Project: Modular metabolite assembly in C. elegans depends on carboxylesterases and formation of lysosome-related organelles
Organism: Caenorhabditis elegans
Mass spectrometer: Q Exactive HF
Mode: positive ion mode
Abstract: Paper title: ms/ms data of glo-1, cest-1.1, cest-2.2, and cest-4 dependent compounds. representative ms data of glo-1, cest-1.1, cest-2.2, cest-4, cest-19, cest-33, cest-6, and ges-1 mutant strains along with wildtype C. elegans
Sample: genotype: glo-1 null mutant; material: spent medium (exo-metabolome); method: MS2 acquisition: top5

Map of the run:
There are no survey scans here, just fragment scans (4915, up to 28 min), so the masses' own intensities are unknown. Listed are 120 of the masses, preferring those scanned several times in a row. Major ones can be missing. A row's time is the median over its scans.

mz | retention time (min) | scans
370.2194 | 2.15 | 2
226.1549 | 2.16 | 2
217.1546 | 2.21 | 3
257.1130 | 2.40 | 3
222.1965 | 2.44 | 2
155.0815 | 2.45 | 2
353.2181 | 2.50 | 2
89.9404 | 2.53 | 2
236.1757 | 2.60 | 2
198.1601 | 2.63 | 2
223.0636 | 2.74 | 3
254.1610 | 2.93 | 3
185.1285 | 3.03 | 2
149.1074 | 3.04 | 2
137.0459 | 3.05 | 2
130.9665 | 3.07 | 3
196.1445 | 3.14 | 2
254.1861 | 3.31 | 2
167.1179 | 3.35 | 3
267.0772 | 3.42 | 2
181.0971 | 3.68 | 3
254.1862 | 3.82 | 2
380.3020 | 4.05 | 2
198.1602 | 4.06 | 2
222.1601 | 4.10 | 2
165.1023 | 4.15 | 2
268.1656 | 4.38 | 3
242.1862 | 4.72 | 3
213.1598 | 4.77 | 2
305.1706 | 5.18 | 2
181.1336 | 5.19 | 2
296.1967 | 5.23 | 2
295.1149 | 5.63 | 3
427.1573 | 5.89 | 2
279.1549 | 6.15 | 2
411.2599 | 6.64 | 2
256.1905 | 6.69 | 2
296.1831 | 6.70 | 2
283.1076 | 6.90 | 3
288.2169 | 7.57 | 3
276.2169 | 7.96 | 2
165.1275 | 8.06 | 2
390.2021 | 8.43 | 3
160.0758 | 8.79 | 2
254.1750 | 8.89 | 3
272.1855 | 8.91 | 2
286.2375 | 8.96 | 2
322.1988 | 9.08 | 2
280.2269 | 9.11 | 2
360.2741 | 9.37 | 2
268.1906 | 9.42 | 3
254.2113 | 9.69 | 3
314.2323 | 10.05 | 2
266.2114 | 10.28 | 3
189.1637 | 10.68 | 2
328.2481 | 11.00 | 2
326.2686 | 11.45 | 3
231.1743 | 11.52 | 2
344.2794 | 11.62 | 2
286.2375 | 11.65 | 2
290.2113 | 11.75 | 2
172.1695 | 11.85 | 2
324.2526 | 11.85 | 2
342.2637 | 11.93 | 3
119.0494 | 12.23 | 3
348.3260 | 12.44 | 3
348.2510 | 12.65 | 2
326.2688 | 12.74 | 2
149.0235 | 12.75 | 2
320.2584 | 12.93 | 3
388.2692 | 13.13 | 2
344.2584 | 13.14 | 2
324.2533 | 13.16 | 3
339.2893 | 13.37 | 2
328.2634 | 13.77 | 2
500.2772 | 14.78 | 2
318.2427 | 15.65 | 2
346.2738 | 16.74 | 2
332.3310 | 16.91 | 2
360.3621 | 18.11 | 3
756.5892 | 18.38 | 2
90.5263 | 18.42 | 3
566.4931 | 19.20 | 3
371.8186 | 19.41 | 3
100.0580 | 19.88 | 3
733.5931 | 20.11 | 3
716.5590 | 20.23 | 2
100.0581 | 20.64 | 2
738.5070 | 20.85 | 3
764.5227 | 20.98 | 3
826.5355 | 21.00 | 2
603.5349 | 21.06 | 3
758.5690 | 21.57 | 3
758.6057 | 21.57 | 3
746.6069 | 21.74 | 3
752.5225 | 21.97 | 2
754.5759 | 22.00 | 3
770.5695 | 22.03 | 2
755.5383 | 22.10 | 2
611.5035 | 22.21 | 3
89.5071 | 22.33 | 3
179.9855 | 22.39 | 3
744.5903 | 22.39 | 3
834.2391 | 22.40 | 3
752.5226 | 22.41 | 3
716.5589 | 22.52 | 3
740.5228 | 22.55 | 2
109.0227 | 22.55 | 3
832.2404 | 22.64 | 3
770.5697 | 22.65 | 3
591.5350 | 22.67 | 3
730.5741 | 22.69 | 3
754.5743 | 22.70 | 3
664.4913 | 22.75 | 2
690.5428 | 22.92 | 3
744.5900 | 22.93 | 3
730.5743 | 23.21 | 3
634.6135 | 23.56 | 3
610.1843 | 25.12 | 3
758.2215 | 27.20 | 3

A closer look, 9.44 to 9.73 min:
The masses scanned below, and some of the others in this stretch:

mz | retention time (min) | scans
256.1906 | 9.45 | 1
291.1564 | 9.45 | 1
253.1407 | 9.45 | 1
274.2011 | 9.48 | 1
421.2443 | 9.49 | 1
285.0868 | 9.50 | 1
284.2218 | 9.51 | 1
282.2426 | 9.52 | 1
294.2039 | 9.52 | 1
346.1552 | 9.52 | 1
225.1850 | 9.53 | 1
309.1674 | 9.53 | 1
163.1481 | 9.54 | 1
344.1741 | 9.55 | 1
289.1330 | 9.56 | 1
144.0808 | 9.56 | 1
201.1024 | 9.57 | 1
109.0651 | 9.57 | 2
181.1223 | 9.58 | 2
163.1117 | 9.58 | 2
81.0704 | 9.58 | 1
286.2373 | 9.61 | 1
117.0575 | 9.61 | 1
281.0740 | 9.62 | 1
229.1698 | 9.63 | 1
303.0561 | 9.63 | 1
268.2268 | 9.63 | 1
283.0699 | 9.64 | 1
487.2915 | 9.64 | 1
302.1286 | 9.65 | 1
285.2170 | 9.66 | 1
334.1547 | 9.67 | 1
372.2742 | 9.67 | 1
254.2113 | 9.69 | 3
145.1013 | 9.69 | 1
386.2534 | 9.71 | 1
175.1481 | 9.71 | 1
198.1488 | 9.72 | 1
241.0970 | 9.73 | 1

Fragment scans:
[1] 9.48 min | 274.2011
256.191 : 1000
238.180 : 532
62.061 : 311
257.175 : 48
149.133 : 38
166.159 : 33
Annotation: Ion formula C14H28NO4+; adduct and structure open.

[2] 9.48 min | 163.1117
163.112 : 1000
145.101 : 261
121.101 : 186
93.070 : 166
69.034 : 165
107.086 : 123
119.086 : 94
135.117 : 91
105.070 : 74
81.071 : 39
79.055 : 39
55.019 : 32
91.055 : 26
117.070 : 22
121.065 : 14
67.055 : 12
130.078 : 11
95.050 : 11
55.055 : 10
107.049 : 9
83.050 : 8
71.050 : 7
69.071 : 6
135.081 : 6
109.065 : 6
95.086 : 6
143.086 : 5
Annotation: Ion formula C11H15O+; adduct and structure open.
Peak assignments: 55.019: C3H3O+ (loss of C8H12); 67.055: C5H7+ (loss of C6H8O); 69.034: C4H5O+ (loss of C7H10); 79.055: C6H7+ (loss of C5H8O); 81.071: C6H9+ (loss of C5H6O); 91.055: C7H7+ (loss of C4H8O); 93.070: C7H9+ (loss of C4H6O); 95.050: C6H7O+ (loss of C5H8); 105.070: C8H9+ (loss of C3H6O); 107.086: C8H11+ (loss of C3H4O); 117.070: C9H9+ (loss of C2H6O); 119.086: C9H11+ (loss of C2H4O); 121.065: C8H9O+ (loss of C3H6); 121.101: C9H13+ (loss of C2H2O); 135.117: C10H15+ (loss of CO); 145.101: C11H13+ (loss of H2O); 163.112: C11H15O+ (precursor)

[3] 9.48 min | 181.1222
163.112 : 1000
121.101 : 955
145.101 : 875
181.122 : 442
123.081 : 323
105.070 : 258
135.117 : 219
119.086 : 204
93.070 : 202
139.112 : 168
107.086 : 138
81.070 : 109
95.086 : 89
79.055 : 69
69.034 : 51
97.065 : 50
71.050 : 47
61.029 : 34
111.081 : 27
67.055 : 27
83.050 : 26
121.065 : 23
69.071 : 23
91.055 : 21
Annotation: Ion formula C11H17O2+; adduct and structure open.
Peak assignments: 69.034: C4H5O+ (loss of C7H12O); 71.050: C4H7O+ (loss of C7H10O); 79.055: C6H7+ (loss of C5H10O2); 81.070: C6H9+ (loss of C5H8O2); 93.070: C7H9+ (loss of C4H8O2); 95.086: C7H11+ (loss of C4H6O2); 97.065: C6H9O+ (loss of C5H8O); 105.070: C8H9+ (loss of C3H8O2); 107.086: C8H11+ (loss of C3H6O2); 119.086: C9H11+ (loss of C2H6O2); 121.101: C9H13+ (loss of C2H4O2); 123.081: C8H11O+ (loss of C3H6O); 135.117: C10H15+ (loss of CH2O2); 139.112: C9H15O+ (loss of C2H2O); 145.101: C11H13+ (loss of 2 H2O); 163.112: C11H15O+ (loss of H2O); 181.122: C11H17O2+ (precursor)

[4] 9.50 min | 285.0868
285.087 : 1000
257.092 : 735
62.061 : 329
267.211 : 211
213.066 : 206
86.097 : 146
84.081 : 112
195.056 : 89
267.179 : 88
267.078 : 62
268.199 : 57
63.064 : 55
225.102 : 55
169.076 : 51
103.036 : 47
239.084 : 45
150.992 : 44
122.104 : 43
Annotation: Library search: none. No confident formula. Losses from the precursor: CO to 257.092. Low-mass fragments fit 86.097 C5H12N+, 84.081 C5H10N+, 62.061 C2H8NO+. Often a marker: 86.097 (leucine or isoleucine immonium), 84.081 (lysine or pipecolate immonium); isomers are possible.

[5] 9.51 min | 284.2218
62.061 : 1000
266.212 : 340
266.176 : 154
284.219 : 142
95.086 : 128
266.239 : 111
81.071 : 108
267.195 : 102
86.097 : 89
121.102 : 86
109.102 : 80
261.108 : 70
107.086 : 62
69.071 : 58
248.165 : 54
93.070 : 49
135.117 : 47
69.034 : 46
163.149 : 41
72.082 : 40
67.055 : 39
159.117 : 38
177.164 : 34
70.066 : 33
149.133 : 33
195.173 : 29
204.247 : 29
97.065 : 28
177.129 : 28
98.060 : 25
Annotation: Ion C16H30NO3+, likely [M+H]+ of C16H29NO3; structure open.
Peak assignments: 62.061: C2H8NO+; 69.034: C4H5O+; 69.071: C5H9+; 81.071: C6H9+; 86.097: C5H12N+ (loss of C11H18O3); 93.070: C7H9+ (loss of C9H21NO3); 95.086: C7H11+ (loss of C9H19NO3); 107.086: C8H11+ (loss of C8H19NO3); 109.102: C8H13+ (loss of C8H17NO3); 121.102: C9H13+ (loss of C7H17NO3); 135.117: C10H15+ (loss of C6H15NO3); 163.149: C12H19+ (loss of C4H11NO3); 266.212: C16H28NO2+ (loss of H2O)

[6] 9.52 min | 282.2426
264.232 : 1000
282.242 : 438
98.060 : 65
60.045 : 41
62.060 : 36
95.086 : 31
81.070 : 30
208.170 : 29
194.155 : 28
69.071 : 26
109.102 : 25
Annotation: Ion formula C17H32NO2+; adduct and structure open.
Peak assignments: 60.045: C2H6NO+; 98.060: C5H8NO+ (loss of C12H24O); 264.232: C17H30NO+ (loss of H2O); 282.242: C17H32NO2+ (precursor)

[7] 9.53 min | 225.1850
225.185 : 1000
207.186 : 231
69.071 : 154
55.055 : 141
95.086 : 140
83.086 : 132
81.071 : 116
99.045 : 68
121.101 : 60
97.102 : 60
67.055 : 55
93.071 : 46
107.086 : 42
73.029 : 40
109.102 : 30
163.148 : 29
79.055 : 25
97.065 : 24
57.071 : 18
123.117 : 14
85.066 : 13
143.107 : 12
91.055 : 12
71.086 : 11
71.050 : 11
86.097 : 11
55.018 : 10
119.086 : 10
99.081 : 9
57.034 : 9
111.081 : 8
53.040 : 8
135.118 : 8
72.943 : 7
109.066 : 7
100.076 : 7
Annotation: Ion formula C14H25O2+; adduct and structure open. May be an in-source fragment.
Peak assignments: 55.018: C3H3O+ (loss of C11H22O); 55.055: C4H7+ (loss of C10H18O2); 57.071: C4H9+ (loss of C10H16O2); 67.055: C5H7+ (loss of C9H18O2); 69.071: C5H9+ (loss of C9H16O2); 71.050: C4H7O+ (loss of C10H18O); 71.086: C5H11+ (loss of C9H14O2); 73.029: C3H5O2+ (loss of C11H20); 79.055: C6H7+ (loss of C8H18O2); 81.071: C6H9+ (loss of C8H16O2); 83.086: C6H11+ (loss of C8H14O2); 85.066: C5H9O+ (loss of C9H16O); 91.055: C7H7+; 93.071: C7H9+ (loss of C7H16O2); 95.086: C7H11+ (loss of C7H14O2); 97.065: C6H9O+ (loss of C8H16O); 97.102: C7H13+ (loss of C7H12O2); 99.045: C5H7O2+ (loss of C9H18); 107.086: C8H11+ (loss of C6H14O2); 109.102: C8H13+ (loss of C6H12O2); 119.086: C9H11+; 121.101: C9H13+ (loss of C5H12O2); 123.117: C9H15+ (loss of C5H10O2); 143.107: C8H15O2+ (loss of C6H10); 163.148: C12H19+ (loss of C2H6O2); 225.185: C14H25O2+ (precursor)

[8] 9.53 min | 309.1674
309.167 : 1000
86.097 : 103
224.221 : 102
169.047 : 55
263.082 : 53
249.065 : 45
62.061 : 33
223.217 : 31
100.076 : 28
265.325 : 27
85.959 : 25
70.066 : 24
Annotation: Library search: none. No confident formula. Low-mass fragments fit 100.076 C5H10NO+, 86.097 C5H12N+, 62.061 C2H8NO+. Often a marker: 86.097 (leucine or isoleucine immonium); isomers are possible.

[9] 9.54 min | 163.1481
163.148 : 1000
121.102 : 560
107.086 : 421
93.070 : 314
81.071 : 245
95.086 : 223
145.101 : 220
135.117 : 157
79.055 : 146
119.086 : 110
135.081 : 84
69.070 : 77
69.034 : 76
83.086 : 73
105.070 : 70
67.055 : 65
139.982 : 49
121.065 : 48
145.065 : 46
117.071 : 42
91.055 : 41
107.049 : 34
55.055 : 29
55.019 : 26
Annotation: Ion formula C12H19+; adduct and structure open.
Peak assignments: 55.055: C4H7+ (loss of C8H12); 67.055: C5H7+ (loss of C7H12); 69.070: C5H9+ (loss of C7H10); 79.055: C6H7+ (loss of C6H12); 81.071: C6H9+ (loss of C6H10); 83.086: C6H11+ (loss of C6H8); 91.055: C7H7+ (loss of C5H12); 93.070: C7H9+ (loss of C5H10); 95.086: C7H11+ (loss of C5H8); 105.070: C8H9+ (loss of C4H10); 107.086: C8H11+ (loss of C4H8); 119.086: C9H11+ (loss of C3H8); 121.102: C9H13+ (loss of C3H6); 135.117: C10H15+ (loss of C2H4); 163.148: C12H19+ (precursor)

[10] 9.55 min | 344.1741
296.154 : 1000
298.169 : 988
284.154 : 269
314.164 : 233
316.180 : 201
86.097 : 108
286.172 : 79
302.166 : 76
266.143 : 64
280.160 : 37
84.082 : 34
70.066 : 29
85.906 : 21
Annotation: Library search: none. Candidate ion formulas, none certain: C13H30NO7S+ 0.12. Losses from the precursor: CO to 316.180, CH2O to 314.164, CH2O2 to 298.169, C2H4O2 to 284.154. Low-mass fragments fit 86.097 C5H12N+.

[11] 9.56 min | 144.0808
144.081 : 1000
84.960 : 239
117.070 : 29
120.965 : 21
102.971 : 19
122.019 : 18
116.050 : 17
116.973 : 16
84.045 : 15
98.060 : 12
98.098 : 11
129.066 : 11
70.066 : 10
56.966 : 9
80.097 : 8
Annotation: Best ion formula, uncertain: C10H10N+.

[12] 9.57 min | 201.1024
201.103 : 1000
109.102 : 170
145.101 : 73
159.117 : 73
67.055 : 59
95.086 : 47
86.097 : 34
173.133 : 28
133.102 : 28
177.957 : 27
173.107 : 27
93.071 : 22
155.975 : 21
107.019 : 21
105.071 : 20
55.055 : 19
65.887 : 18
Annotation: Best ion formula, uncertain: C12H13N2O+.

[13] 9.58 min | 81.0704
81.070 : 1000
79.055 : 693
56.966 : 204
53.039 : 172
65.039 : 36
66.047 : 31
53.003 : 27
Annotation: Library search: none. No confident formula. Losses from the precursor: C2H4 to 53.039. Low-mass fragments fit 79.055 C6H7+, 65.039 C5H5+.

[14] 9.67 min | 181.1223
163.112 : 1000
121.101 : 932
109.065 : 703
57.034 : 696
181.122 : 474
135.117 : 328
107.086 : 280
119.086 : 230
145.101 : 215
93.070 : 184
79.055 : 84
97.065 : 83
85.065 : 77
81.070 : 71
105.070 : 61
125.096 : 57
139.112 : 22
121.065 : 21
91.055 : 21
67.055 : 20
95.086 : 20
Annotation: Ion formula C11H17O2+; adduct and structure open.
Peak assignments: 57.034: C3H5O+ (loss of C8H12O); 79.055: C6H7+ (loss of C5H10O2); 81.070: C6H9+ (loss of C5H8O2); 85.065: C5H9O+ (loss of C6H8O); 93.070: C7H9+ (loss of C4H8O2); 97.065: C6H9O+ (loss of C5H8O); 105.070: C8H9+ (loss of C3H8O2); 107.086: C8H11+ (loss of C3H6O2); 109.065: C7H9O+ (loss of C4H8O); 119.086: C9H11+ (loss of C2H6O2); 121.101: C9H13+ (loss of C2H4O2); 125.096: C8H13O+ (loss of C3H4O); 135.117: C10H15+ (loss of CH2O2); 145.101: C11H13+ (loss of 2 H2O); 163.112: C11H15O+ (loss of H2O); 181.122: C11H17O2+ (precursor)

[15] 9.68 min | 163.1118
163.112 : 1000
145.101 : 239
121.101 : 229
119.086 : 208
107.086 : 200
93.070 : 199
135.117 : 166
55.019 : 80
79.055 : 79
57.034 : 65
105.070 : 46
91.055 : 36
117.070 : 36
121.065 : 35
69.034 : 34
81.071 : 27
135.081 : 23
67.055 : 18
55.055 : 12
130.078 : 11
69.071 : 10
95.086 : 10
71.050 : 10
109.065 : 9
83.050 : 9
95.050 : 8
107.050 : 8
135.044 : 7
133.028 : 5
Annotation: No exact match. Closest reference: Dihydrojasmonic Acid, CCCCCC1C(=O)CCC1CC(=O)O ([M+H-2H2O]+ 177.1274), shifted by -14.0157 (-CH2). 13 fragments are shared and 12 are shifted. That gives C11H15O+. Treat the relationship as a lead only.
Peak assignments: 55.019: C3H3O+ (loss of C8H12); 55.055: C4H7+ (loss of C7H8O); 57.034: C3H5O+ (loss of C8H10); 67.055: C5H7+ (loss of C6H8O); 69.034: C4H5O+ (loss of C7H10); 69.071: C5H9+ (loss of C6H6O); 71.050: C4H7O+ (loss of C7H8); 79.055: C6H7+ (loss of C5H8O); 81.071: C6H9+ (loss of C5H6O); 83.050: C5H7O+ (loss of C6H8); 91.055: C7H7+ (loss of C4H8O); 93.070: C7H9+ (loss of C4H6O); 95.050: C6H7O+ (loss of C5H8); 95.086: C7H11+ (loss of C4H4O); 105.070: C8H9+ (loss of C3H6O); 107.050: C7H7O+ (loss of C4H8); 107.086: C8H11+ (loss of C3H4O); 109.065: C7H9O+ (loss of C4H6); 117.070: C9H9+ (loss of C2H6O); 119.086: C9H11+ (loss of C2H4O); 121.065: C8H9O+ (loss of C3H6); 121.101: C9H13+ (loss of C2H2O); 135.081: C9H11O+ (loss of C2H4); 135.117: C10H15+ (loss of CO); 145.101: C11H13+ (loss of H2O); 163.112: C11H15O+ (precursor)

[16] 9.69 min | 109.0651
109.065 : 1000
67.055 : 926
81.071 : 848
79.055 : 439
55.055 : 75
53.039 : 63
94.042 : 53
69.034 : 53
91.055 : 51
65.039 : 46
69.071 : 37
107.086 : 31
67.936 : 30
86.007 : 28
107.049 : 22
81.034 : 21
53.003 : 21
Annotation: Ion formula C7H9O+; adduct and structure open.
Peak assignments: 53.039: C4H5+ (loss of C3H4O); 55.055: C4H7+ (loss of C3H2O); 65.039: C5H5+ (loss of C2H4O); 67.055: C5H7+ (loss of C2H2O); 69.034: C4H5O+ (loss of C3H4); 79.055: C6H7+ (loss of CH2O); 81.071: C6H9+ (loss of CO); 91.055: C7H7+ (loss of H2O); 109.065: C7H9O+ (precursor)

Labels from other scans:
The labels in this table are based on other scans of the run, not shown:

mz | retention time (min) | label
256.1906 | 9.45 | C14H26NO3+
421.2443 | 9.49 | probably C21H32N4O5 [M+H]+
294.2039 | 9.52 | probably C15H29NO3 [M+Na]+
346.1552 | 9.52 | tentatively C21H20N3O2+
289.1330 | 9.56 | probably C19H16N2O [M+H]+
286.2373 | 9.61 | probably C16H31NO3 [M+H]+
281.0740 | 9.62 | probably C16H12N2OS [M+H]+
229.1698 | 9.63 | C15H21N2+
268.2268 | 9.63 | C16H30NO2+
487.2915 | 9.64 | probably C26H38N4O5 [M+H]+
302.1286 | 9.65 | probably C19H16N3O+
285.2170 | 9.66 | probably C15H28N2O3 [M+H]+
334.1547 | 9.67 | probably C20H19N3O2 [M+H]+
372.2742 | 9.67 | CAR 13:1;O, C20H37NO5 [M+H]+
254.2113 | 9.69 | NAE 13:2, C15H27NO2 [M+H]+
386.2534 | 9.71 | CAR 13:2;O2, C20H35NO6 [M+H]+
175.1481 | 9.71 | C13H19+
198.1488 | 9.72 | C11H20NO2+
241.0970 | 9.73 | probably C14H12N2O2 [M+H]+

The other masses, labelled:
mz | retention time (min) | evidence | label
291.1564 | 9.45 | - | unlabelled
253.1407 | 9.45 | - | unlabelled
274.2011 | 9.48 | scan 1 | probably C14H28NO4+
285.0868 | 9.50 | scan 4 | unlabelled
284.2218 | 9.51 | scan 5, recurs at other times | probably C16H29NO3 [M+H]+ (perhaps background, or a peak's tail)
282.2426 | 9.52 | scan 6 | C17H32NO2+
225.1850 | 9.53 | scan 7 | C14H25O2+
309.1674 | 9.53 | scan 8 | unlabelled
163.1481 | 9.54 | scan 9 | C12H19+
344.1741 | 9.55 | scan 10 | unlabelled
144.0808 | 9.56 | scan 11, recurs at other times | tentatively C10H10N+ (perhaps background, or a peak's tail)
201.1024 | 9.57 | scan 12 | tentatively C12H13N2O+
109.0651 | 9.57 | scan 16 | C7H9O+
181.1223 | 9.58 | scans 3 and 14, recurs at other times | C11H17O2+ (perhaps background, or a peak's tail)
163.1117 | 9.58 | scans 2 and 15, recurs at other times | C11H15O+ (perhaps background, or a peak's tail)
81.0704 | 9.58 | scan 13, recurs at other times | unlabelled (perhaps background, or a peak's tail)
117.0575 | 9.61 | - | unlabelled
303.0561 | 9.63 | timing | probably [M+Na]+ of the molecule that gives 281.0740 (C16H12N2OS)
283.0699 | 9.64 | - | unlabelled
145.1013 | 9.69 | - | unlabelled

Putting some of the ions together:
- At 9.62 min, 2 masses probably come from one molecule, C16H12N2OS: 281.0740 [M+H]+ and 303.0561 [M+Na]+.